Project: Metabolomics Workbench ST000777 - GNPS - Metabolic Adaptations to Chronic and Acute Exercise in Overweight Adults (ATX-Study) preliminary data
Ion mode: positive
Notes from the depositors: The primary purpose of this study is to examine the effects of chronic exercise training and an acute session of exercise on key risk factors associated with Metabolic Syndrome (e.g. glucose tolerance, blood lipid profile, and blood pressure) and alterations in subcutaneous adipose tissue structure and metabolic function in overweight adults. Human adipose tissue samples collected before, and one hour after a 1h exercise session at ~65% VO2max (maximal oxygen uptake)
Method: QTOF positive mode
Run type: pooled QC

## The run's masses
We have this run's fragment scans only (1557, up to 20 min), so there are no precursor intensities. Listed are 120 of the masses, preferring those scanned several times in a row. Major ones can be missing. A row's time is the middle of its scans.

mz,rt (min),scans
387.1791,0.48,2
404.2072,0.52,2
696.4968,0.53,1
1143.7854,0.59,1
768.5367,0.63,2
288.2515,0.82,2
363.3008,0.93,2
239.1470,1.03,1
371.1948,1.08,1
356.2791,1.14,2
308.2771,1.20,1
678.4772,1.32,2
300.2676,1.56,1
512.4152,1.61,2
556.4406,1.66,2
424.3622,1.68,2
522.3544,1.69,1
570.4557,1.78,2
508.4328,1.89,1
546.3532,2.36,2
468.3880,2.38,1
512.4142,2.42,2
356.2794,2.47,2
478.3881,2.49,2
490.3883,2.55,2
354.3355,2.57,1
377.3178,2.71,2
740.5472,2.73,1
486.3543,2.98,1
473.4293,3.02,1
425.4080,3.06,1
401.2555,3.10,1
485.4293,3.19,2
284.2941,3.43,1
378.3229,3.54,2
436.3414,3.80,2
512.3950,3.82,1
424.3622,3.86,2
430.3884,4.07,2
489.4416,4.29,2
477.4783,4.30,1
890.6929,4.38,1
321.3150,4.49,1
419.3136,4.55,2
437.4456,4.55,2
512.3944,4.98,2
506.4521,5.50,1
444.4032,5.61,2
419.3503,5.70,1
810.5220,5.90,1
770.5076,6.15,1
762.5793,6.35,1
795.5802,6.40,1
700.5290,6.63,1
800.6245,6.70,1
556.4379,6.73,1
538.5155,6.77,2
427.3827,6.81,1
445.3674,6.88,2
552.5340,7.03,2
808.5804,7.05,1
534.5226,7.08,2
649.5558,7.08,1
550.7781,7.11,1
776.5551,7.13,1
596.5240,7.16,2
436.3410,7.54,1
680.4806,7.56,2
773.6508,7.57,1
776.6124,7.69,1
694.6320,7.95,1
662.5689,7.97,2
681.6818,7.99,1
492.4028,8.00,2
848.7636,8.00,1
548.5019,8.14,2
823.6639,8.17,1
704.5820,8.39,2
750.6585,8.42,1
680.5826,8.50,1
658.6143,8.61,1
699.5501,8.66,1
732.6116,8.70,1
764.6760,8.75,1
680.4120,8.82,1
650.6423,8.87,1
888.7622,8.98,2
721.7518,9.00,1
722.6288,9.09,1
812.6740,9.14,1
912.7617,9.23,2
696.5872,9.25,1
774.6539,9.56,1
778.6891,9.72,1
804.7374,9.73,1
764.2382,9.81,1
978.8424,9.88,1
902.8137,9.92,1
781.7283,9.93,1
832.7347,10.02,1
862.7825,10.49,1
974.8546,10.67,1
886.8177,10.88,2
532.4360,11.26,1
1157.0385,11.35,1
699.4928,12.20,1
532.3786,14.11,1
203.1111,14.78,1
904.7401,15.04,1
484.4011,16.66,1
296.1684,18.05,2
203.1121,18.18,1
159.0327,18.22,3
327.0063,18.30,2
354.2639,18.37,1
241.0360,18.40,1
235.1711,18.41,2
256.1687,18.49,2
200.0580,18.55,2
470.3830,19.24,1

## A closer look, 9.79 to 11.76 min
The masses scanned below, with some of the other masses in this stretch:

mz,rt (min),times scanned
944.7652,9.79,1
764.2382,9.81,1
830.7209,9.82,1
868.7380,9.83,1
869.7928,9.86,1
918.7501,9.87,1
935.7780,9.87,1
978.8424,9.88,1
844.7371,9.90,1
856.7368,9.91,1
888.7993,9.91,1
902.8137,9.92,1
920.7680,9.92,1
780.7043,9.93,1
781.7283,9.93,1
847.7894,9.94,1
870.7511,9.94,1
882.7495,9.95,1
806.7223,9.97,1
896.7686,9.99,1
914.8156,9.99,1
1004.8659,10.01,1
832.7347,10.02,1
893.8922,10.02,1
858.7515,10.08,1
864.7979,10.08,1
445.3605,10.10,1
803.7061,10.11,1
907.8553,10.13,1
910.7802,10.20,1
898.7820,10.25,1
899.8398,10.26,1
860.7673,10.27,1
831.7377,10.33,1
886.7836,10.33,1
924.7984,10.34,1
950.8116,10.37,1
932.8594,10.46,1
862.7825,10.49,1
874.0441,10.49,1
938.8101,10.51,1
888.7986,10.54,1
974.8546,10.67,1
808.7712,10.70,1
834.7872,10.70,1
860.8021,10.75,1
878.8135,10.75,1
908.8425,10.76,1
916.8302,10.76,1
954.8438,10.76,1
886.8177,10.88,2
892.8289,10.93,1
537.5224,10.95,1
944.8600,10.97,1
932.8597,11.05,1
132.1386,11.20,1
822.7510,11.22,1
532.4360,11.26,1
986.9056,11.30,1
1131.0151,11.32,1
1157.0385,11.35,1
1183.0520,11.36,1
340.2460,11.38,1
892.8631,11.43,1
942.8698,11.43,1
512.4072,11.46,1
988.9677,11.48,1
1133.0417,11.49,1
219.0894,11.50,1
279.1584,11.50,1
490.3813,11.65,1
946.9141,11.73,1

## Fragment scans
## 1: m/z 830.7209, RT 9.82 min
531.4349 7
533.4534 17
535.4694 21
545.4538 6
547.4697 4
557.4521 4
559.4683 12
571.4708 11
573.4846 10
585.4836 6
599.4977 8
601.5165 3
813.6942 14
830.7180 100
triacylglycerol; TG 49:4; C52H92O6; [M+NH4]+. Sum composition; the individual chains are not resolved.
Assigned peaks: 545.4538 C35H61O4+ | 547.4697 C35H63O4+ | 571.4708 C37H63O4+ | 601.5165 C39H69O4+ | 813.6942 C52H93O6+ loss of NH3 | 830.7180 C52H96NO6+ precursor

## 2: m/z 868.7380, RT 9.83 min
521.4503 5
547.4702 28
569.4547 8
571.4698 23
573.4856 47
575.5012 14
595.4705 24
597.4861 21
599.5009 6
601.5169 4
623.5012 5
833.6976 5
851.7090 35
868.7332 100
[M+NH4]+ of TG 52:6, C55H94O6 (rule-based lipid annotation).
Assigned peaks: 547.4702 C35H63O4+ | 569.4547 C37H61O4+ | 571.4698 C37H63O4+ | 573.4856 C37H65O4+ | 575.5012 C37H67O4+ | 595.4705 C39H63O4+ | 597.4861 C39H65O4+ | 599.5009 C39H67O4+ | 601.5169 C39H69O4+ | 623.5012 C41H67O4+ | 833.6976 C55H93O5+ loss of H2O + NH3 | 851.7090 C55H95O6+ loss of NH3 | 868.7332 C55H98NO6+ precursor

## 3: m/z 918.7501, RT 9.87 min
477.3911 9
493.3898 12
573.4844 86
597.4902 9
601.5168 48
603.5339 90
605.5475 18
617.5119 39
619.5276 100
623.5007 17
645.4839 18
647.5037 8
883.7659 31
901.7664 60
Level 3: TG 56:9 | C59H96O6 | [M+NH4]+. Sum composition; the individual chains are not resolved.
Assigned peaks: 493.3898 C30H53O5+ | 597.4902 C39H65O4+ | 601.5168 C39H69O4+ | 603.5339 C39H71O4+ | 605.5475 C39H73O4+ | 617.5119 C39H69O5+ | 619.5276 C39H71O5+ | 623.5007 C41H67O4+ | 647.5037 C43H67O4+

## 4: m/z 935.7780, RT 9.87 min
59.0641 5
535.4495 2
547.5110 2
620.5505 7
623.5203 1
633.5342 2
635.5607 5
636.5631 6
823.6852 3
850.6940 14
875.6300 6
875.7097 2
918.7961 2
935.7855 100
Composition C59H103N2O6+; not identified further. This ion alone may not settle the call. Confidence 0.95.
Assigned peaks: 547.5110 C36H67O3+ | 633.5342 C42H69N2O2+ | 635.5607 C40H75O5+ | 850.6940 C54H92NO6+ loss of C5H11N | 875.7097 C57H95O6+ loss of C2H8N2 | 935.7855 C59H103N2O6+ precursor

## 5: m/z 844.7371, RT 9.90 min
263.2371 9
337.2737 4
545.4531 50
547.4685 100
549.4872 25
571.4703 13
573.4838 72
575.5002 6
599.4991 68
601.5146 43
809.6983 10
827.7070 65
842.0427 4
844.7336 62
[M+NH4]+ of TG 50:4, C53H94O6 (rule-based lipid annotation).
Assigned peaks: 263.2371 C18H31O+ | 549.4872 C35H65O4+ | 571.4703 C37H63O4+ | 809.6983 C53H93O5+ loss of H2O + NH3 | 844.7336 C53H98NO6+ precursor

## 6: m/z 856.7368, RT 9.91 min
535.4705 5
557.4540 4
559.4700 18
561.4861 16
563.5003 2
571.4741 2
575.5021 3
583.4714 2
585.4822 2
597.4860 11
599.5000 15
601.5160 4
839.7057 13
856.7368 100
triacylglycerol; TG 51:5; C54H94O6; [M+NH4]+. Only the total of carbons and double bonds is known.
Assigned peaks: 535.4705 C34H63O4+ | 557.4540 C36H61O4+ | 559.4700 C36H63O4+ | 561.4861 C36H65O4+ | 571.4741 C37H63O4+ | 575.5021 C37H67O4+ | 583.4714 C38H63O4+ | 597.4860 C39H65O4+ | 856.7368 C54H98NO6+ precursor

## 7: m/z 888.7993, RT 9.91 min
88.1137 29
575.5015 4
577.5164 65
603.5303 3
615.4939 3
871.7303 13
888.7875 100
C56H106NO6+; most likely C56H102O6 as [M+NH4]+. No structure assigned. Confidence 0.90.
Assigned peaks: 575.5015 C37H67O4+ | 577.5164 C37H69O4+

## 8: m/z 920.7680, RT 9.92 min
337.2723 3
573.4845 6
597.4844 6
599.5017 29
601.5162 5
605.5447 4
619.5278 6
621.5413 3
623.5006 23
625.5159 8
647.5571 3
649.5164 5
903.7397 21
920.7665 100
[M+NH4]+ of TG 56:8, C59H98O6 (rule-based lipid annotation). Sum composition; the individual chains are not resolved.
Assigned peaks: 337.2723 C21H37O3+ | 599.5017 C39H67O4+ | 601.5162 C39H69O4+ | 619.5278 C39H71O5+ | 623.5006 C41H67O4+ | 649.5164 C43H69O4+ | 903.7397 C59H99O6+ loss of NH3 | 920.7665 C59H102NO6+ precursor

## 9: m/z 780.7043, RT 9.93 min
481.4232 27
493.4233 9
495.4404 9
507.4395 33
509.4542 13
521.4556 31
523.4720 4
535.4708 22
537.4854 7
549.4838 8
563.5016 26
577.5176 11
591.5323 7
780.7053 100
[M+NH4]+ of TG 45:1, C48H90O6 (rule-based lipid annotation).
Assigned peaks: 481.4232 C30H57O4+ | 493.4233 C31H57O4+ | 495.4404 C31H59O4+ | 507.4395 C32H59O4+ | 509.4542 C32H61O4+ | 521.4556 C33H61O4+ | 523.4720 C33H63O4+ | 535.4708 C34H63O4+ | 537.4854 C34H65O4+ | 563.5016 C36H67O4+ | 577.5176 C37H69O4+ | 591.5323 C38H71O4+ | 780.7053 C48H94NO6+ precursor

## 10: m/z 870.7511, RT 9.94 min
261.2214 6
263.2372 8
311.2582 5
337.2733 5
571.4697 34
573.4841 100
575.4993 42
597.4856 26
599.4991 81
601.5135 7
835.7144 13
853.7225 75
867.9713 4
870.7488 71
triacylglycerol; TG 52:5; C55H96O6; [M+NH4]+. Sum composition; the individual chains are not resolved.
Assigned peaks: 261.2214 C18H29O+ | 263.2372 C18H31O+ | 311.2582 C19H35O3+ | 337.2733 C21H37O3+ | 571.4697 C37H63O4+ | 597.4856 C39H65O4+ | 835.7144 C55H95O5+ loss of H2O + NH3 | 870.7488 C55H100NO6+ precursor

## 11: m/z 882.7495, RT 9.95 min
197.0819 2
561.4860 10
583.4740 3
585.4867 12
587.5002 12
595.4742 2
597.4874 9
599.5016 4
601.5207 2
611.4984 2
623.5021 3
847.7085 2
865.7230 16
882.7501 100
Lipid: TG 53:6 (C56H96O6, [M+NH4]+). Only the total of carbons and double bonds is known.
Assigned peaks: 197.0819 C10H13O4+ | 561.4860 C36H65O4+ | 583.4740 C38H63O4+ | 585.4867 C38H65O4+ | 595.4742 C39H63O4+ | 597.4874 C39H65O4+ | 599.5016 C39H67O4+ | 601.5207 C39H69O4+ | 623.5021 C41H67O4+ | 882.7501 C56H100NO6+ precursor

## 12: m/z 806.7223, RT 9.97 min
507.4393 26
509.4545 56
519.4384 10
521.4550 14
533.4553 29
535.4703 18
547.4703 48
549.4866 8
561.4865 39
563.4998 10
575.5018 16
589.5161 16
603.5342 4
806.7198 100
Level 3: TG 47:2 | C50H92O6 | [M+NH4]+.
Assigned peaks: 507.4393 C32H59O4+ | 509.4545 C32H61O4+ | 519.4384 C33H59O4+ | 521.4550 C33H61O4+ | 533.4553 C34H61O4+ | 535.4703 C34H63O4+ | 547.4703 C35H63O4+ | 549.4866 C35H65O4+ | 561.4865 C36H65O4+ | 575.5018 C37H67O4+ | 603.5342 C39H71O4+ | 806.7198 C50H96NO6+ precursor

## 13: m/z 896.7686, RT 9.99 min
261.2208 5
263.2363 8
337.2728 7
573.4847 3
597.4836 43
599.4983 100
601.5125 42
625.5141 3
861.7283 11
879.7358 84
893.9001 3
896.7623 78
Formula only (level 4): ion C57H102NO6+; adduct uncertain.
Assigned peaks: 261.2208 C18H29O+ | 263.2363 C18H31O+ | 337.2728 C21H37O3+ | 896.7623 C57H102NO6+ precursor

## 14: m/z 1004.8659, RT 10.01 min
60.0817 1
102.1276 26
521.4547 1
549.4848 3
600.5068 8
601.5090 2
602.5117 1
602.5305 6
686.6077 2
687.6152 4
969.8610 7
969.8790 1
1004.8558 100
Best ion formula, uncertain: C65H114NO6+. This scan alone may not settle the call. Confidence 0.69.
Assigned peaks: 602.5305 C42H68NO+ | 686.6077 C44H80NO4+ | 687.6152 C44H81NO4+• | 1004.8558 C65H114NO6+ precursor

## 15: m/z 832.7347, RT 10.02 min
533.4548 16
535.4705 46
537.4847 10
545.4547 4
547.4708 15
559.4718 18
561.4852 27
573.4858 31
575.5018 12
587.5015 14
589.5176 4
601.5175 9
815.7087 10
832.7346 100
triacylglycerol; TG 49:3; C52H94O6; [M+NH4]+. Only the total of carbons and double bonds is known.
Assigned peaks: 533.4548 C34H61O4+ | 535.4705 C34H63O4+ | 545.4547 C35H61O4+ | 547.4708 C35H63O4+ | 559.4718 C36H63O4+ | 561.4852 C36H65O4+ | 573.4858 C37H65O4+ | 575.5018 C37H67O4+ | 587.5015 C38H67O4+ | 589.5176 C38H69O4+ | 601.5175 C39H69O4+ | 815.7087 C52H95O6+ loss of NH3 | 832.7346 C52H98NO6+ precursor

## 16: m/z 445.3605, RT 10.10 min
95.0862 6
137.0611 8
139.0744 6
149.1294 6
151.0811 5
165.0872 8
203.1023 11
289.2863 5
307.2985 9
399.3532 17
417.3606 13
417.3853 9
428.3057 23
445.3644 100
Small ions: 95.0862 C7H11+.

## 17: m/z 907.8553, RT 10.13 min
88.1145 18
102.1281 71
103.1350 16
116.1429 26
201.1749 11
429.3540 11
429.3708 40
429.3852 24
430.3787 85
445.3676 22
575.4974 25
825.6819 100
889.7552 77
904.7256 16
Small ions: 116.1429 C7H18N+, 102.1281 C6H16N+.

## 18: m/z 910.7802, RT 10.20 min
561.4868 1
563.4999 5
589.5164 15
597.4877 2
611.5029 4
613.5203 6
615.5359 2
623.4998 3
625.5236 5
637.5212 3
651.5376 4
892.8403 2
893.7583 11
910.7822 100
[M+NH4]+ of TG 55:6, C58H100O6 (rule-based lipid annotation). Sum composition; the individual chains are not resolved.
Assigned peaks: 561.4868 C36H65O4+ | 589.5164 C38H69O4+ | 597.4877 C39H65O4+ | 611.5029 C40H67O4+ | 613.5203 C40H69O4+ | 615.5359 C40H71O4+ | 637.5212 C42H69O4+ | 651.5376 C43H71O4+ | 893.7583 C58H101O6+ loss of NH3 | 910.7822 C58H104NO6+ precursor

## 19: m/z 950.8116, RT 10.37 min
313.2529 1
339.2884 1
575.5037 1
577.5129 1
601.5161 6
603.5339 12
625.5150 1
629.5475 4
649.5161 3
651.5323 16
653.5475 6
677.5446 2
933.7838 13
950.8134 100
Composition C61H108NO6+; not identified further. Confidence 1.00.
Assigned peaks: 313.2529 C22H33O+ | 339.2884 C21H39O3+ | 575.5037 C37H67O4+ | 601.5161 C39H69O4+ | 603.5339 C39H71O4+ | 629.5475 C41H73O4+ | 649.5161 C43H69O4+ | 651.5323 C43H71O4+ | 653.5475 C43H73O4+ | 950.8134 C61H108NO6+ precursor

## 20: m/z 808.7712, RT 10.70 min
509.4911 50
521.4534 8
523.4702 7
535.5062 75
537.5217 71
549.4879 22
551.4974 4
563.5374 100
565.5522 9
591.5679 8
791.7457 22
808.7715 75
C51H102NO5+; most likely C51H98O5 as [M+NH4]+. No structure assigned. Confidence 1.00.
Assigned peaks: 509.4911 C33H65O3+ | 523.4702 C33H63O4+ | 535.5062 C35H67O3+ | 537.5217 C35H69O3+ | 563.5374 C37H71O3+ | 791.7457 C51H99O5+ loss of NH3 | 808.7715 C51H102NO5+ precursor

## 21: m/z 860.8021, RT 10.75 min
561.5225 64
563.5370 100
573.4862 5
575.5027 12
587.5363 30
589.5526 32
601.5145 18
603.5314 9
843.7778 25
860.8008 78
[M+NH4]+ of C55H102O5. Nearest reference: TG O-52:3; the fit is partial.
Assigned peaks: 561.5225 C37H69O3+ | 563.5370 C37H71O3+ | 575.5027 C37H67O4+ | 860.8008 C55H106NO5+ precursor

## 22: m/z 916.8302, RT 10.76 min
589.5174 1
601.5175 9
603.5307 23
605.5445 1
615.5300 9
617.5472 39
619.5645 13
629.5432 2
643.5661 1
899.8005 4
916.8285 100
Best ion formula, uncertain: C56H111NNaO6+. This ion alone may not settle the call. Confidence 0.82.
Assigned peaks: 601.5175 C37H70NaO4+ | 603.5307 C37H72NaO4+ | 615.5300 C38H72NaO4+ | 617.5472 C38H74NaO4+ | 899.8005 C56H108NaO6+ loss of NH3 | 916.8285 C56H111NNaO6+ precursor

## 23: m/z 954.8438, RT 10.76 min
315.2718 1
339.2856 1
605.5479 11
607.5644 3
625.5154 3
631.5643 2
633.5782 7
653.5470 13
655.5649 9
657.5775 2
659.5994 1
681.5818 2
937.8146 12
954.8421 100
Precursor ion composition C61H112NO6+; no structure assigned.
Assigned peaks: 605.5479 C39H73O4+ | 607.5644 C39H75O4+ | 631.5643 C41H75O4+ | 655.5649 C43H75O4+ | 659.5994 C43H79O4+ | 681.5818 C45H77O4+ | 954.8421 C61H112NO6+ precursor

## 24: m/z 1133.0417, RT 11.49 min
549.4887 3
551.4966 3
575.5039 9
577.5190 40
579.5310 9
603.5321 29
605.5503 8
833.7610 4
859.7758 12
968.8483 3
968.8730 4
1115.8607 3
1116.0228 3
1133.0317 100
Composition C71H138NO8+; not identified further.

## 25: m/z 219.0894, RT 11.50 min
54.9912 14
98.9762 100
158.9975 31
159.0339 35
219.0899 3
Likely metal adduct ion. Confidence 0.71.

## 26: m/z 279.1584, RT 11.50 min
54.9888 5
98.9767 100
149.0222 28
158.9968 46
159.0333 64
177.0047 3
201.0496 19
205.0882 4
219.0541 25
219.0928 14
Reads as calcium adduct ion (CaC10H27N2O4+). Confidence 0.73.

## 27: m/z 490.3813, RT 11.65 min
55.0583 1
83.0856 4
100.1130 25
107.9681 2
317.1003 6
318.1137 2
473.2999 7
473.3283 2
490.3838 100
Small ions: 100.1130 C6H14N+, 83.0856 C6H11+.

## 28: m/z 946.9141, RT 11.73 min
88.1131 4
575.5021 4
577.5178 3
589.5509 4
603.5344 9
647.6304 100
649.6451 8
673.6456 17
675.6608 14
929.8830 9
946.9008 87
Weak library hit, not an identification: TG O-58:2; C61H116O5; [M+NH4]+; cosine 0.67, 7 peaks.

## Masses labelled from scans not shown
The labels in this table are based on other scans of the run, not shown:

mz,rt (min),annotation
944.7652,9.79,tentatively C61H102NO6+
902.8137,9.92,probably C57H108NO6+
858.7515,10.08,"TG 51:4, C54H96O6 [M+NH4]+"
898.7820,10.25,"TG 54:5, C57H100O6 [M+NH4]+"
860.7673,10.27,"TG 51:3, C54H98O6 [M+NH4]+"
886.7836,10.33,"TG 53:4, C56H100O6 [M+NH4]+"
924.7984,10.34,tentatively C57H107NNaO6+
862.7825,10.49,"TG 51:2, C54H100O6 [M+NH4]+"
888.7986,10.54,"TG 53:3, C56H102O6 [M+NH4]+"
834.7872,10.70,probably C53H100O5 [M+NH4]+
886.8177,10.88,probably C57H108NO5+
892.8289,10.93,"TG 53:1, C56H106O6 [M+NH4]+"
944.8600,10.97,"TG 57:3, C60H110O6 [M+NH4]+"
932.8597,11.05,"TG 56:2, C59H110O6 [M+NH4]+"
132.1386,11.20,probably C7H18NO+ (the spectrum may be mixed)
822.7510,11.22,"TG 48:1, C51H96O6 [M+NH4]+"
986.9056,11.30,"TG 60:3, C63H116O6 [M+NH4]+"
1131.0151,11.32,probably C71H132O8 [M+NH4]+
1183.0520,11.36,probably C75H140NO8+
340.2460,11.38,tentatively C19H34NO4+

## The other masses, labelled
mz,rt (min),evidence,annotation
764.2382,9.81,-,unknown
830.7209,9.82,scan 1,"TG 49:4, C52H92O6 [M+NH4]+"
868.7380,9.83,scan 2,"TG 52:6, C55H94O6 [M+NH4]+"
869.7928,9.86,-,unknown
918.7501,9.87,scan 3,"TG 56:9, C59H96O6 [M+NH4]+"
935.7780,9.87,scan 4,probably C59H103N2O6+
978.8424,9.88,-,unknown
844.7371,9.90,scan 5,"TG 50:4, C53H94O6 [M+NH4]+"
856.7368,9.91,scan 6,"TG 51:5, C54H94O6 [M+NH4]+"
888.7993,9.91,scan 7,probably C56H102O6 [M+NH4]+
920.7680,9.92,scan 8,"TG 56:8, C59H98O6 [M+NH4]+"
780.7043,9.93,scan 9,"TG 45:1, C48H90O6 [M+NH4]+"
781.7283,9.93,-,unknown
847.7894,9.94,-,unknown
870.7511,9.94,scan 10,"TG 52:5, C55H96O6 [M+NH4]+"
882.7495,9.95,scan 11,"TG 53:6, C56H96O6 [M+NH4]+"
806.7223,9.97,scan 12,"TG 47:2, C50H92O6 [M+NH4]+"
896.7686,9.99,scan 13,C57H102NO6+
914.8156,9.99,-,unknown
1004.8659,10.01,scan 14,tentatively C65H114NO6+
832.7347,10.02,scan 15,"TG 49:3, C52H94O6 [M+NH4]+"
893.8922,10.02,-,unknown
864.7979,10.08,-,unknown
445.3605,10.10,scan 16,unknown
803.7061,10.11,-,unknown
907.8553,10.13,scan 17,unknown
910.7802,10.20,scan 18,"TG 55:6, C58H100O6 [M+NH4]+"
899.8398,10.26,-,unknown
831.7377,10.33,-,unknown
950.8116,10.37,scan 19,C61H108NO6+
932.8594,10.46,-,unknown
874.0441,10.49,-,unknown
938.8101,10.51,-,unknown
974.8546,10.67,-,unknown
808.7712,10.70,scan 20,probably C51H98O5 [M+NH4]+
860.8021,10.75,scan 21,"tentatively TG O-52:3 or an isomer, C55H102O5 [M+NH4]+"
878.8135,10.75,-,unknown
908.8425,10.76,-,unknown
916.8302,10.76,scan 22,tentatively C56H111NNaO6+
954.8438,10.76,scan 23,C61H112NO6+
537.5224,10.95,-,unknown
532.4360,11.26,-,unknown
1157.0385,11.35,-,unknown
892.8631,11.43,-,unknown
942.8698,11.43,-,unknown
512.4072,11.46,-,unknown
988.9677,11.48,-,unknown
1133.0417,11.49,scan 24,probably C71H138NO8+
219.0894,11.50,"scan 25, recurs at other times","probably a metal adduct ion (perhaps background, or a peak's tail)"
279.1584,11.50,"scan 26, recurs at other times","probably a calcium adduct ion (perhaps background, or a peak's tail)"
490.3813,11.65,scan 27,unknown
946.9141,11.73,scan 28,unknown